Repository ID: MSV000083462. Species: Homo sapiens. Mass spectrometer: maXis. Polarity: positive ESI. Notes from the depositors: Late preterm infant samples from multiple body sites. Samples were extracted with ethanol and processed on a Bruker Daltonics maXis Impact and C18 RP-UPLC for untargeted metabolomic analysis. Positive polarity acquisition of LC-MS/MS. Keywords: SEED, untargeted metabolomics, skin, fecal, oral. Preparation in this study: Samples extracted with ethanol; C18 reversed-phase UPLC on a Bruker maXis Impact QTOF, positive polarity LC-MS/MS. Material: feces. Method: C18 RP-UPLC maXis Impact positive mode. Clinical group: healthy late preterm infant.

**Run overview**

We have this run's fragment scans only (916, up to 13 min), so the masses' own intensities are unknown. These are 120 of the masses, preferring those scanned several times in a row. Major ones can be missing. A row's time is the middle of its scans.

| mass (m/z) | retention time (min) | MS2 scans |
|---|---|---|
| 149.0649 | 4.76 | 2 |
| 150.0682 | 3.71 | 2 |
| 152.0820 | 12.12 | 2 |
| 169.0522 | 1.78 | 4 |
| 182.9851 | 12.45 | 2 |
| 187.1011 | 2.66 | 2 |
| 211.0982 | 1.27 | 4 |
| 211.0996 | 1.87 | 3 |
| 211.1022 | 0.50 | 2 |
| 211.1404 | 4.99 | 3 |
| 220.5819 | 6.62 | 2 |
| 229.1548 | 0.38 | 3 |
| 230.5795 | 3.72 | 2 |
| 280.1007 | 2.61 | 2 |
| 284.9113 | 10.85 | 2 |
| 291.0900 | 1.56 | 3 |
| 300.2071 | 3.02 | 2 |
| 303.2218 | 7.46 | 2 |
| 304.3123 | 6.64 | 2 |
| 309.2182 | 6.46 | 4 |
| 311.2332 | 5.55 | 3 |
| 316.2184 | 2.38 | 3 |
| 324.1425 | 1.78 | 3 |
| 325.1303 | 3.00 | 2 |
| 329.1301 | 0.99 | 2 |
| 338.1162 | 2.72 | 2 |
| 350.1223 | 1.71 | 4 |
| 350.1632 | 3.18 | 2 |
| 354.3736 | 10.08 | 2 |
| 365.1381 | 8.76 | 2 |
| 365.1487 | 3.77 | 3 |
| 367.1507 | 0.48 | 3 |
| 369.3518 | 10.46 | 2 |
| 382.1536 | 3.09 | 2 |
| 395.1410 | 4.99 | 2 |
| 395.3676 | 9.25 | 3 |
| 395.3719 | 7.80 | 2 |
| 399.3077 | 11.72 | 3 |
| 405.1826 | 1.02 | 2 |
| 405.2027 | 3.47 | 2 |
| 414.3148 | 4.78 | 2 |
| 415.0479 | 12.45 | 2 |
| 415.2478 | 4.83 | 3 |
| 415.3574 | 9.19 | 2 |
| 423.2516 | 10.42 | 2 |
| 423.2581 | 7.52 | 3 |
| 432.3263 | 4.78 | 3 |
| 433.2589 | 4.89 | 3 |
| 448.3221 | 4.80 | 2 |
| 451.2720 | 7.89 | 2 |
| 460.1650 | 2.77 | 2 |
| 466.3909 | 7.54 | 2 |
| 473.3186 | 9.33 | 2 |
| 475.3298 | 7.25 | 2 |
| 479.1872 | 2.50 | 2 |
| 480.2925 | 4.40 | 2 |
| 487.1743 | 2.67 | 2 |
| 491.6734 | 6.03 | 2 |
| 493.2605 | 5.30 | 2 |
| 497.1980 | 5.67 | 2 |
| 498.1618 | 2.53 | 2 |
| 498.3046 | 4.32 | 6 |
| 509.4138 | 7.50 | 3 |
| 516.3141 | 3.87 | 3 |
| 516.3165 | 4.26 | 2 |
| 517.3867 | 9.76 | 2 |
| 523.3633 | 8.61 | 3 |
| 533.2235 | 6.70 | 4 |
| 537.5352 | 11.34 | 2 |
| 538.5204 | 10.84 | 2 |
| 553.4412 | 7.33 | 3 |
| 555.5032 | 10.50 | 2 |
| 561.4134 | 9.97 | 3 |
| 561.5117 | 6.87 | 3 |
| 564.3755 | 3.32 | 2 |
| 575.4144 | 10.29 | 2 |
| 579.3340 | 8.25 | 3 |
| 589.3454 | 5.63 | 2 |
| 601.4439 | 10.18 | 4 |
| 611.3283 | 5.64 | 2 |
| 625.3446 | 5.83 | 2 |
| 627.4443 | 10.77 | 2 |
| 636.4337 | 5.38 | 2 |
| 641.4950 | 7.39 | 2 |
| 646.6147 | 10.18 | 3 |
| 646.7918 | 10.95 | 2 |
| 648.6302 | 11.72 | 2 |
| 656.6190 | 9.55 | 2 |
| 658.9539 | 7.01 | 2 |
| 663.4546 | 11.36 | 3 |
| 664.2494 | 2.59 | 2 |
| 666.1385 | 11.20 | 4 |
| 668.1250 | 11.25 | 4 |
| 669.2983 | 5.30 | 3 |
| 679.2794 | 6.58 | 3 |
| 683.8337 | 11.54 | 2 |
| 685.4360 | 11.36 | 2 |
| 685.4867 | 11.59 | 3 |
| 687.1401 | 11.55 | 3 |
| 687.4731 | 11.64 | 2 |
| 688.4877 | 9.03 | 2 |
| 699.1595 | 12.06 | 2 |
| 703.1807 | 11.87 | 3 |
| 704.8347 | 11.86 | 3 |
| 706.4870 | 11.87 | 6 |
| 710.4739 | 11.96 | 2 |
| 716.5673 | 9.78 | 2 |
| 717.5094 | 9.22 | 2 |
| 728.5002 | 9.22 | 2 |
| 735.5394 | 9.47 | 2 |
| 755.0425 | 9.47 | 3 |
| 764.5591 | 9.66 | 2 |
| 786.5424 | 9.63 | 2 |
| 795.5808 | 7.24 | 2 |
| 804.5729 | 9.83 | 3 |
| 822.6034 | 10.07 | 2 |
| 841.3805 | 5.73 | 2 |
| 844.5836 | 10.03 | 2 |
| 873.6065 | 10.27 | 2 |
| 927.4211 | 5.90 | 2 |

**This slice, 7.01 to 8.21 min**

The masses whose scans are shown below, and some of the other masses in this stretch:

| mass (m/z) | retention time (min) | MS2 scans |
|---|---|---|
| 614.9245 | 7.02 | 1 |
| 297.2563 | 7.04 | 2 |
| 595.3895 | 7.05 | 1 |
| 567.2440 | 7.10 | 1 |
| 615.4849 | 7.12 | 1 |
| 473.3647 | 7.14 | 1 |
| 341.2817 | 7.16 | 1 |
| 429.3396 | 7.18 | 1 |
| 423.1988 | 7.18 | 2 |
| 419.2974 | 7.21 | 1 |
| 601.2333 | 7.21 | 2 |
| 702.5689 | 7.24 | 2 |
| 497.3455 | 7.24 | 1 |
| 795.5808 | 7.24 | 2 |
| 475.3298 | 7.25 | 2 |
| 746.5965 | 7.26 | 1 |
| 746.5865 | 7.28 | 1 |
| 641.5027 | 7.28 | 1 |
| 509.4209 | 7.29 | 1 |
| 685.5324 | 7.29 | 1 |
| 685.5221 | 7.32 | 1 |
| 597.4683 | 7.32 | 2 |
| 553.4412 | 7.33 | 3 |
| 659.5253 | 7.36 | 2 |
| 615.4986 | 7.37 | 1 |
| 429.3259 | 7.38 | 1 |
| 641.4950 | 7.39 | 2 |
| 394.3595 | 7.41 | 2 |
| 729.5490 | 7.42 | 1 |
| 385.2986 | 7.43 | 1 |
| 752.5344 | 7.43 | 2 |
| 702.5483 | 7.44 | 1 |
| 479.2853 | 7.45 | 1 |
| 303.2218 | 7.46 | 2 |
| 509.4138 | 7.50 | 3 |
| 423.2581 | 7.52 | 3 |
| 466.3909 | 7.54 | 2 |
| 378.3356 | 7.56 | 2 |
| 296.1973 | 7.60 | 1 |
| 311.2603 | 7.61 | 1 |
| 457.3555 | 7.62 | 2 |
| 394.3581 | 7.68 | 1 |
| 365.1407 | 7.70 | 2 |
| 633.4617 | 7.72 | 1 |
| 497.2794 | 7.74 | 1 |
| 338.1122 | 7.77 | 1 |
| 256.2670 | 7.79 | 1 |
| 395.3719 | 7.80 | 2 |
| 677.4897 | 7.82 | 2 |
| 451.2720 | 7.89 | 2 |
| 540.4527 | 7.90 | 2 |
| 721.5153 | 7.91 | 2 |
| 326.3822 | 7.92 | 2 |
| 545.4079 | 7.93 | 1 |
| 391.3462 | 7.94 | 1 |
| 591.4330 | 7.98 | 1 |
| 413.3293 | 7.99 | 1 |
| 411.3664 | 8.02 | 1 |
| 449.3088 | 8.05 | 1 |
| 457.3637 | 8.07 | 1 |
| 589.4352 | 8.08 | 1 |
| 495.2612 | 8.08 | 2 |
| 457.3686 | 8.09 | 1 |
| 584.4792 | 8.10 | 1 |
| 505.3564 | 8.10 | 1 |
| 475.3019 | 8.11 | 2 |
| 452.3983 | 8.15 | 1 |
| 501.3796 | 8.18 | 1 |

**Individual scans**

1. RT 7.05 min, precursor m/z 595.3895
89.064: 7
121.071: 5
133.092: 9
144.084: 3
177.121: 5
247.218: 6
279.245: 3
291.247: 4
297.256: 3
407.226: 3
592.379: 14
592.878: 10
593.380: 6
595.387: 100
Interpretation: Tentative composition C31H56NaO9+. A better scan would help confirm this.

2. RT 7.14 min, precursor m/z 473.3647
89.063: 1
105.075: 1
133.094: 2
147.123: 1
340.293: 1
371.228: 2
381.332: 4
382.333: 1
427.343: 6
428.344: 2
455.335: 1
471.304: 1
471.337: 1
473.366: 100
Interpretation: Tentative composition C30H49O4+. A better scan would help confirm this.

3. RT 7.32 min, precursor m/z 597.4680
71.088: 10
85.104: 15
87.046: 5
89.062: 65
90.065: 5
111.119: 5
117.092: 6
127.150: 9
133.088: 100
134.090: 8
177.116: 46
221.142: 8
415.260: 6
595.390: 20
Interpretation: By mass alone: 111.119 C8H15+, 87.046 C4H7O2+.

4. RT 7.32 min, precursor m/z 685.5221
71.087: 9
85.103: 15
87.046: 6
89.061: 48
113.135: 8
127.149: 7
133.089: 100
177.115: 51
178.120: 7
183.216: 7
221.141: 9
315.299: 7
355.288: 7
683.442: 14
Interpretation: By mass alone: 127.149 C9H19+, 89.061 C4H9O2+, 87.046 C4H7O2+, 71.087 C5H11+.

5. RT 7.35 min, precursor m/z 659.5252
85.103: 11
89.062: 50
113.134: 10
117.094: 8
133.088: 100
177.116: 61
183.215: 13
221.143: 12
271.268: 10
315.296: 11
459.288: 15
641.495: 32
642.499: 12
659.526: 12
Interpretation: By mass alone: 113.134 C8H17+, 89.062 C4H9O2+.

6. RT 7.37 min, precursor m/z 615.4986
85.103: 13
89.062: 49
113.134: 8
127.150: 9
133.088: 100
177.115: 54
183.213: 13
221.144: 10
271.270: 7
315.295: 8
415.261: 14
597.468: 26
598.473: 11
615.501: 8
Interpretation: Tentative composition C37H68NaO5+. This spectrum alone may not be enough to confirm it. Some main peaks are unassigned, so the spectrum may be mixed.

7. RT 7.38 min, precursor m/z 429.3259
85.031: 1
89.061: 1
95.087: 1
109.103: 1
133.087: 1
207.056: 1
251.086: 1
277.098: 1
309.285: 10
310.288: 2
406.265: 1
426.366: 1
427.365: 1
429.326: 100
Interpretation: By mass alone: 109.103 C8H13+, 95.087 C7H11+, 89.061 C4H9O2+.

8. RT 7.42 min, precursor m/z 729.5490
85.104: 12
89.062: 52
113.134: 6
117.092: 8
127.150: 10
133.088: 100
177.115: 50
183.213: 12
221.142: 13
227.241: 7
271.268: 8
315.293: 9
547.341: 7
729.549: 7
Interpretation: By mass alone: 113.134 C8H17+, 89.062 C4H9O2+.

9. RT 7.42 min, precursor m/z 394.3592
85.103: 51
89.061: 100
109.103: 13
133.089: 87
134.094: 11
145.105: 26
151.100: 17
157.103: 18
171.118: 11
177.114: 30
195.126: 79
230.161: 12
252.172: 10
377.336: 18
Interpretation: Precursor loses NH3 to 377.336. By mass alone: 89.061 C4H9O2+, 85.103 C6H13+.

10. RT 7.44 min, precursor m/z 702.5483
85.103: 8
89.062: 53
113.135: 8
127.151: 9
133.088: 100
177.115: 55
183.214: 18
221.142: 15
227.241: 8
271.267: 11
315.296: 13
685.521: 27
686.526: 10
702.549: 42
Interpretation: Precursor loses NH3 to 685.521. By mass alone: 89.062 C4H9O2+, 85.103 C6H13+.

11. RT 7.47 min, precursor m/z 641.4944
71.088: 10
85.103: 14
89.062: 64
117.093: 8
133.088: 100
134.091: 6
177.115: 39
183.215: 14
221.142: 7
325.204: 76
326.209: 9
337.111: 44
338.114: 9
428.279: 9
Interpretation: By mass alone: 89.062 C4H9O2+, 85.103 C6H13+.

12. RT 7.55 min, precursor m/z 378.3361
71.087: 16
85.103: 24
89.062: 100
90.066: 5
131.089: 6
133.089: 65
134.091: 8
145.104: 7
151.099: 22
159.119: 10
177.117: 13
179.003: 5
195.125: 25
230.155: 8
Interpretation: By mass alone: 85.103 C6H13+, 71.087 C5H11+.

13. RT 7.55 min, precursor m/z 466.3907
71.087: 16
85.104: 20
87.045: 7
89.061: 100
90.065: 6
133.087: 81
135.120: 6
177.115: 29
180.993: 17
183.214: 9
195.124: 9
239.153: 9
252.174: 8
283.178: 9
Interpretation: Tentative composition C28H52NO4+. This spectrum alone may not be enough to confirm it.
Peak formulas, by exact mass: 252.174: C18H22N+; 87.045: C4H7O2+; 71.087: C5H11+

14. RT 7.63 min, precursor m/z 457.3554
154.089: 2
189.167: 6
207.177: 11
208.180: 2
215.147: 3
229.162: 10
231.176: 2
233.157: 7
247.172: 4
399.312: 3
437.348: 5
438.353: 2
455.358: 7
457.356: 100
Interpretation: Tentative composition C24H50NaO6+. This ion alone may not settle the call.

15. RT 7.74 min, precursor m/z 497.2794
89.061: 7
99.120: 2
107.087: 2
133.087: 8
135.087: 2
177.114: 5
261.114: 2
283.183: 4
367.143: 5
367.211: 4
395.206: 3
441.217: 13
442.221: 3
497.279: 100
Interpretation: Precursor loses C4H8 to 441.217. By mass alone: 107.087 C8H11+, 89.061 C4H9O2+.

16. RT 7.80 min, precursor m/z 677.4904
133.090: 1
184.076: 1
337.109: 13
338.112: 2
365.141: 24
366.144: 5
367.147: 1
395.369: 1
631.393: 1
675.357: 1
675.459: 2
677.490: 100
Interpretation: Tentative composition C34H70NaO11+. This ion alone may not settle the call.

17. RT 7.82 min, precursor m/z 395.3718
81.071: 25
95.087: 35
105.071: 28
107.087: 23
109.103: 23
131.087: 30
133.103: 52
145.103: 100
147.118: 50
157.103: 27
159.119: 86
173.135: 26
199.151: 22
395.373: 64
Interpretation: Tentative composition C29H47+. Likely class: Steroids and steroid derivatives. A better scan would help confirm this.
Peak formulas, by exact mass: 173.135: C13H17+; 159.119: C12H15+; 157.103: C12H13+; 147.118: C11H15+; 145.103: C11H13+; 133.103: C10H13+; 131.087: C10H11+; 109.103: C8H13+; 107.087: C8H11+; 105.071: C8H9+; 95.087: C7H11+; 81.071: C6H9+

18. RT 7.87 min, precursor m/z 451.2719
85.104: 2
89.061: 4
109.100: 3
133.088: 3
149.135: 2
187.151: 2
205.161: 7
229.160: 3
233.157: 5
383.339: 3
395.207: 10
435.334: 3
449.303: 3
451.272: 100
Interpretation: Likely formula C23H40O7 ([M+Na]+, ion C23H40NaO7+). This ion alone may not settle the call.
Peak formulas, by exact mass: 395.207: C19H32NaO7+ (C4H8 lost); 229.160: C16H21O+; 205.161: C14H21O+; 89.061: C4H9O2+

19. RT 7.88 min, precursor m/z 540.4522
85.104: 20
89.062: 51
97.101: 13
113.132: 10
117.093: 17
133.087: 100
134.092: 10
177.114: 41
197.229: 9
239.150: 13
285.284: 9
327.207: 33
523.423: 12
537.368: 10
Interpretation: Tentative composition C28H62NO8+. A better scan would help confirm this.
Peak formulas, by exact mass: 523.423: C28H59O8+ (NH3 lost); 239.150: C10H23O6+; 113.132: C8H17+; 97.101: C7H13+

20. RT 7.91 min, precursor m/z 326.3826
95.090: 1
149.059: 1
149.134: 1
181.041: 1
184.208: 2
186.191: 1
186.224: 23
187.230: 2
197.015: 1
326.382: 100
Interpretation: Ion formula C22H48N+; adduct and structure open. A better scan would help confirm this.

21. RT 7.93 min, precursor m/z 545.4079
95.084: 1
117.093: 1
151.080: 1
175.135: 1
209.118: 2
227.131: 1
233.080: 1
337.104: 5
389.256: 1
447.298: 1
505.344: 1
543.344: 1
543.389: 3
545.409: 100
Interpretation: Tentative composition C28H58NaO8+. This ion alone may not settle the call.

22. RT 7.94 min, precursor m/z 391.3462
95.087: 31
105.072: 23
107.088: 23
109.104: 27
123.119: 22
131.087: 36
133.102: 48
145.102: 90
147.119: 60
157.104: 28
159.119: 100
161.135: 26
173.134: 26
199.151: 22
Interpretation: By mass alone: 95.087 C7H11+.

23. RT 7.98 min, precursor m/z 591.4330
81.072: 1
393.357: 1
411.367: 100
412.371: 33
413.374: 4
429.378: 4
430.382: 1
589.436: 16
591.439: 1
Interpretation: Tentative composition C35H59O7+. A better scan would help confirm this.
Possible structures for C35H58O7 [M+H]+ (probability): CCC(CCC(C)C1CCC2C3C(=O)C=C4CC(OC5OC(CO)C(O)C(O)C5O)CCC4(C)C3CCC12C)C(C)C (30%); something else (70%)
Peak formulas, by exact mass: 411.367: C29H47O+

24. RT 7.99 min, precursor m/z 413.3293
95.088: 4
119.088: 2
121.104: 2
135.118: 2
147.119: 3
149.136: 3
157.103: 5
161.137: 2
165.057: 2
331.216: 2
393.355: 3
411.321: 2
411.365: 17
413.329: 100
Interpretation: By mass alone: 135.118 C10H15+.

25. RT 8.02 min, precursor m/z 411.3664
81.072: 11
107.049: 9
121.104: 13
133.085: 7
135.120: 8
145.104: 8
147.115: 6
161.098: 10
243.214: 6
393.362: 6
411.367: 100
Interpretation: Tentative composition C29H47O+. A better scan would help confirm this.
Possible structures for C29H46O [M+H]+ (probability): CCC(C=CC(C)C1CCC2C3CC(=O)C4CC=CCC4(C)C3CCC12C)C(C)C (6%); CCC(C=CC(C)C1CCC2C3CC(=O)C45CC4CCC5(C)C3CCC12C)C(C)C (6%); 7-dehydroporiferasterol, CCC(C=CC(C)C1CCC2C3=CC=C4CC(O)CCC4(C)C3CCC21C)C(C)C (6%); Stigmasta-4,6-dien-3-one, CCC(CCC(C)C1CCC2C3C=CC4=CC(=O)CCC4(C)C3CCC12C)C(C)C (3%); something else (79%)
Peak formulas, by exact mass: 243.214: C18H27+; 161.098: C11H13O+; 147.115: C11H15+; 107.049: C7H7O+; 81.072: C6H9+

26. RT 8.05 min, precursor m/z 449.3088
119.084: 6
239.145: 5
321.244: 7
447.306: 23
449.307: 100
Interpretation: Tentative composition C28H42NaO3+. This ion alone may not settle the call.

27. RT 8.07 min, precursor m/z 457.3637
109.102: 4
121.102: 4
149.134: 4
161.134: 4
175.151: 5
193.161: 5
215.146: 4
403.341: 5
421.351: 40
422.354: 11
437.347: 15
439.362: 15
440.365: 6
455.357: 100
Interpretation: Tentative composition C30H47O3+. What was isolated is the M+2 isotope of that ion.

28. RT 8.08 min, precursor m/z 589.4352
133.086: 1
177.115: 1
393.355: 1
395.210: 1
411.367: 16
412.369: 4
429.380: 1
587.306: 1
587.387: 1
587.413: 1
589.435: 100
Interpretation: Tentative composition C30H62NaO9+. This ion alone may not settle the call.

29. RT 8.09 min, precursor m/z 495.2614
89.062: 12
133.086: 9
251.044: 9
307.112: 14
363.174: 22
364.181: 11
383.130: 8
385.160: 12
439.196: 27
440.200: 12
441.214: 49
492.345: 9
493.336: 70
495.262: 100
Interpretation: Tentative composition C30H40O4P+. A better scan would help confirm this.

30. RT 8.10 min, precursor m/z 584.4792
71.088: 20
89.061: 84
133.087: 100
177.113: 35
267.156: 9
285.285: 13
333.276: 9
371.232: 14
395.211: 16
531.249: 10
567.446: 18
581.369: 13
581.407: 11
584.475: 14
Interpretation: Tentatively CCCCCCCCCCCCCCOCCOCCOCCOCCOCCOCCOCCOCCO or a related isomer (C30H62O9, [M+NH4]+). A better scan would help confirm this.
Peak formulas, by exact mass: 584.475: C30H66NO9+ precursor; 567.446: C30H63O9+ (NH3 lost); 371.232: C16H35O9+; 267.156: C15H23O4+; 177.113: C8H17O4+; 133.087: C6H13O3+; 89.061: C4H9O2+

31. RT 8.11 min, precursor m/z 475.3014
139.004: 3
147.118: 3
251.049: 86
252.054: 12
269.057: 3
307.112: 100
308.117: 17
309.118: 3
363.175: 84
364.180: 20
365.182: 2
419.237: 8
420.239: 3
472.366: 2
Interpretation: Likely formula C28H43O4P ([M+H]+, ion C28H44O4P+). Likely class: Organic phosphoric acids and derivatives.
Peak formulas, by exact mass: 419.237: C24H36O4P+ (C4H8 lost); 363.175: C20H28O4P+; 307.112: C16H20O4P+

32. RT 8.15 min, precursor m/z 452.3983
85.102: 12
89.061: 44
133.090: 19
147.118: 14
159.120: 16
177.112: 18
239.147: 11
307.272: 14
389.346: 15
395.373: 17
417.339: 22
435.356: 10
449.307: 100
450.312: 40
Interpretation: Tentative composition C24H54NO6+. A better scan would help confirm this.

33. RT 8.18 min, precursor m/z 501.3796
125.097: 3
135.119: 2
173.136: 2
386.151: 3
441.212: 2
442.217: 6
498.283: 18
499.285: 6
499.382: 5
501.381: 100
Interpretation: Tentative composition C26H54NaO7+. This ion alone may not settle the call.

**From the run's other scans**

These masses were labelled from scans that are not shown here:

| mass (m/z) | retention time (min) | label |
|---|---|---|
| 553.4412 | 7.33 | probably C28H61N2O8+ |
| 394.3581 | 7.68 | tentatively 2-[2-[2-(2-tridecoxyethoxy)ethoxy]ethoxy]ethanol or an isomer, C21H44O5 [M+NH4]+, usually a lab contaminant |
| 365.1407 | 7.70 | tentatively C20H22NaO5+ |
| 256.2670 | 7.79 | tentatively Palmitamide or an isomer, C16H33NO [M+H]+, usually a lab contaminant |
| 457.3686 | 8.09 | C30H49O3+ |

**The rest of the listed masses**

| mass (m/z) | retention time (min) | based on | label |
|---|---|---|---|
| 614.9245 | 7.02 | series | likely a PEG-type polymer or detergent, in a series 44.026 Da apart in neutral mass |
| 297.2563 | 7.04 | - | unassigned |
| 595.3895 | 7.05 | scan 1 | tentatively C31H56NaO9+ |
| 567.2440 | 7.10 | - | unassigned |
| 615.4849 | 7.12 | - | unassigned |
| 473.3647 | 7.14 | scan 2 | tentatively C30H49O4+ |
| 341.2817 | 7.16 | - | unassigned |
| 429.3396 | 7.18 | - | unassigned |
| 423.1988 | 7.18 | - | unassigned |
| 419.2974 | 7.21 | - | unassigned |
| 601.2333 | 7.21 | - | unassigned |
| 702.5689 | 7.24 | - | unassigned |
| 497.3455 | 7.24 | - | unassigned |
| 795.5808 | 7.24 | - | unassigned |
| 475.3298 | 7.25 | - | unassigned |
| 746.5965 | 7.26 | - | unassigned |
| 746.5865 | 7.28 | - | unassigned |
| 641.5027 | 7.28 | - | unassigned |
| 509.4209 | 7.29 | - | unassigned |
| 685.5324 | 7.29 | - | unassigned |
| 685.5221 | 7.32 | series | likely a PEG-type polymer or detergent, in a series 44.026 Da apart in neutral mass |
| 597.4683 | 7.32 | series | likely a PEG-type polymer or detergent, in a series 44.026 Da apart in neutral mass |
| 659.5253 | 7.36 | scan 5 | unassigned |
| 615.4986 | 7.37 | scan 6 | tentatively C37H68NaO5+ (the spectrum may be mixed) |
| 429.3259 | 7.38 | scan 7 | unassigned |
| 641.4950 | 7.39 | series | likely a PEG-type polymer or detergent, in a series 44.026 Da apart in neutral mass |
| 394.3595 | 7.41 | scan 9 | unassigned |
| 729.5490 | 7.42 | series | likely a PEG-type polymer or detergent, in a series 44.026 Da apart in neutral mass |
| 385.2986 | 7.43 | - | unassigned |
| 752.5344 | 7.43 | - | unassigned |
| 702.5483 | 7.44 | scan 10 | unassigned |
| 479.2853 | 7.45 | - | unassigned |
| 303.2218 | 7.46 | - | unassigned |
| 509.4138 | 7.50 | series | likely a PEG-type polymer or detergent, in a series 44.026 Da apart in neutral mass |
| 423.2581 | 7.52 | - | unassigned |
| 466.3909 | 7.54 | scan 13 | tentatively C28H52NO4+ |
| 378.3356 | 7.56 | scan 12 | unassigned |
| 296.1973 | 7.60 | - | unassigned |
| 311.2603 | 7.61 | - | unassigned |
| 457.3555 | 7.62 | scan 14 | tentatively C24H50NaO6+ |
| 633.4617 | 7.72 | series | likely a PEG-type polymer or detergent, in a series 44.026 Da apart in neutral mass |
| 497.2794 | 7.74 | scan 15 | unassigned |
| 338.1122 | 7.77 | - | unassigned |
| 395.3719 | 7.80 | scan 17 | tentatively C29H47+ |
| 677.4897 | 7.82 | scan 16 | tentatively C34H70NaO11+, in a PEG-type series, so probably a contaminant |
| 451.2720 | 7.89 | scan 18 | probably C23H40O7 [M+Na]+ |
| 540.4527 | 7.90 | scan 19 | tentatively C28H62NO8+ |
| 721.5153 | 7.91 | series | likely a PEG-type polymer or detergent, in a series 44.026 Da apart in neutral mass |
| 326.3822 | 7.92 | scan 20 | probably C22H48N+ |
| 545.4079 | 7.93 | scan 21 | tentatively C28H58NaO8+, in a PEG-type series, so probably a contaminant |
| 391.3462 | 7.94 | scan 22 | unassigned |
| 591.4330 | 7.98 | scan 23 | tentatively C35H59O7+ |
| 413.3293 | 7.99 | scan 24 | unassigned |
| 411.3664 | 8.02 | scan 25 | tentatively C29H47O+ |
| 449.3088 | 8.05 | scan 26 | tentatively C28H42NaO3+ |
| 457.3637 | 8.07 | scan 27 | perhaps an isotope peak of C30H47O3+ |
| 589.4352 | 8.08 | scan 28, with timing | probably [M+Na]+ of the molecule that gives 584.4792 (tentatively CCCCCCCCCCCCCCOCCOCCOCCOCCOCCOCCOCCOCCO or an isomer), usually a lab contaminant |
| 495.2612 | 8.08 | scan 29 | tentatively C30H40O4P+ |
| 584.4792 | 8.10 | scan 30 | tentatively CCCCCCCCCCCCCCOCCOCCOCCOCCOCCOCCOCCOCCO or an isomer, C30H62O9 [M+NH4]+, usually a lab contaminant |
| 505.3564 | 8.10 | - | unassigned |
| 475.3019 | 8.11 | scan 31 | probably C28H43O4P [M+H]+ |
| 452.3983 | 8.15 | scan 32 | tentatively C24H54NO6+ |
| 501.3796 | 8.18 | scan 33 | tentatively C26H54NaO7+, in a PEG-type series, so probably a contaminant |

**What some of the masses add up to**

- At 8.10 min, 2 masses probably come from one molecule, tentatively CCCCCCCCCCCCCCOCCOCCOCCOCCOCCOCCOCCOCCO or an isomer (C30H62O9), usually a lab contaminant: 584.4792 [M+NH4]+ and 589.4352 [M+Na]+.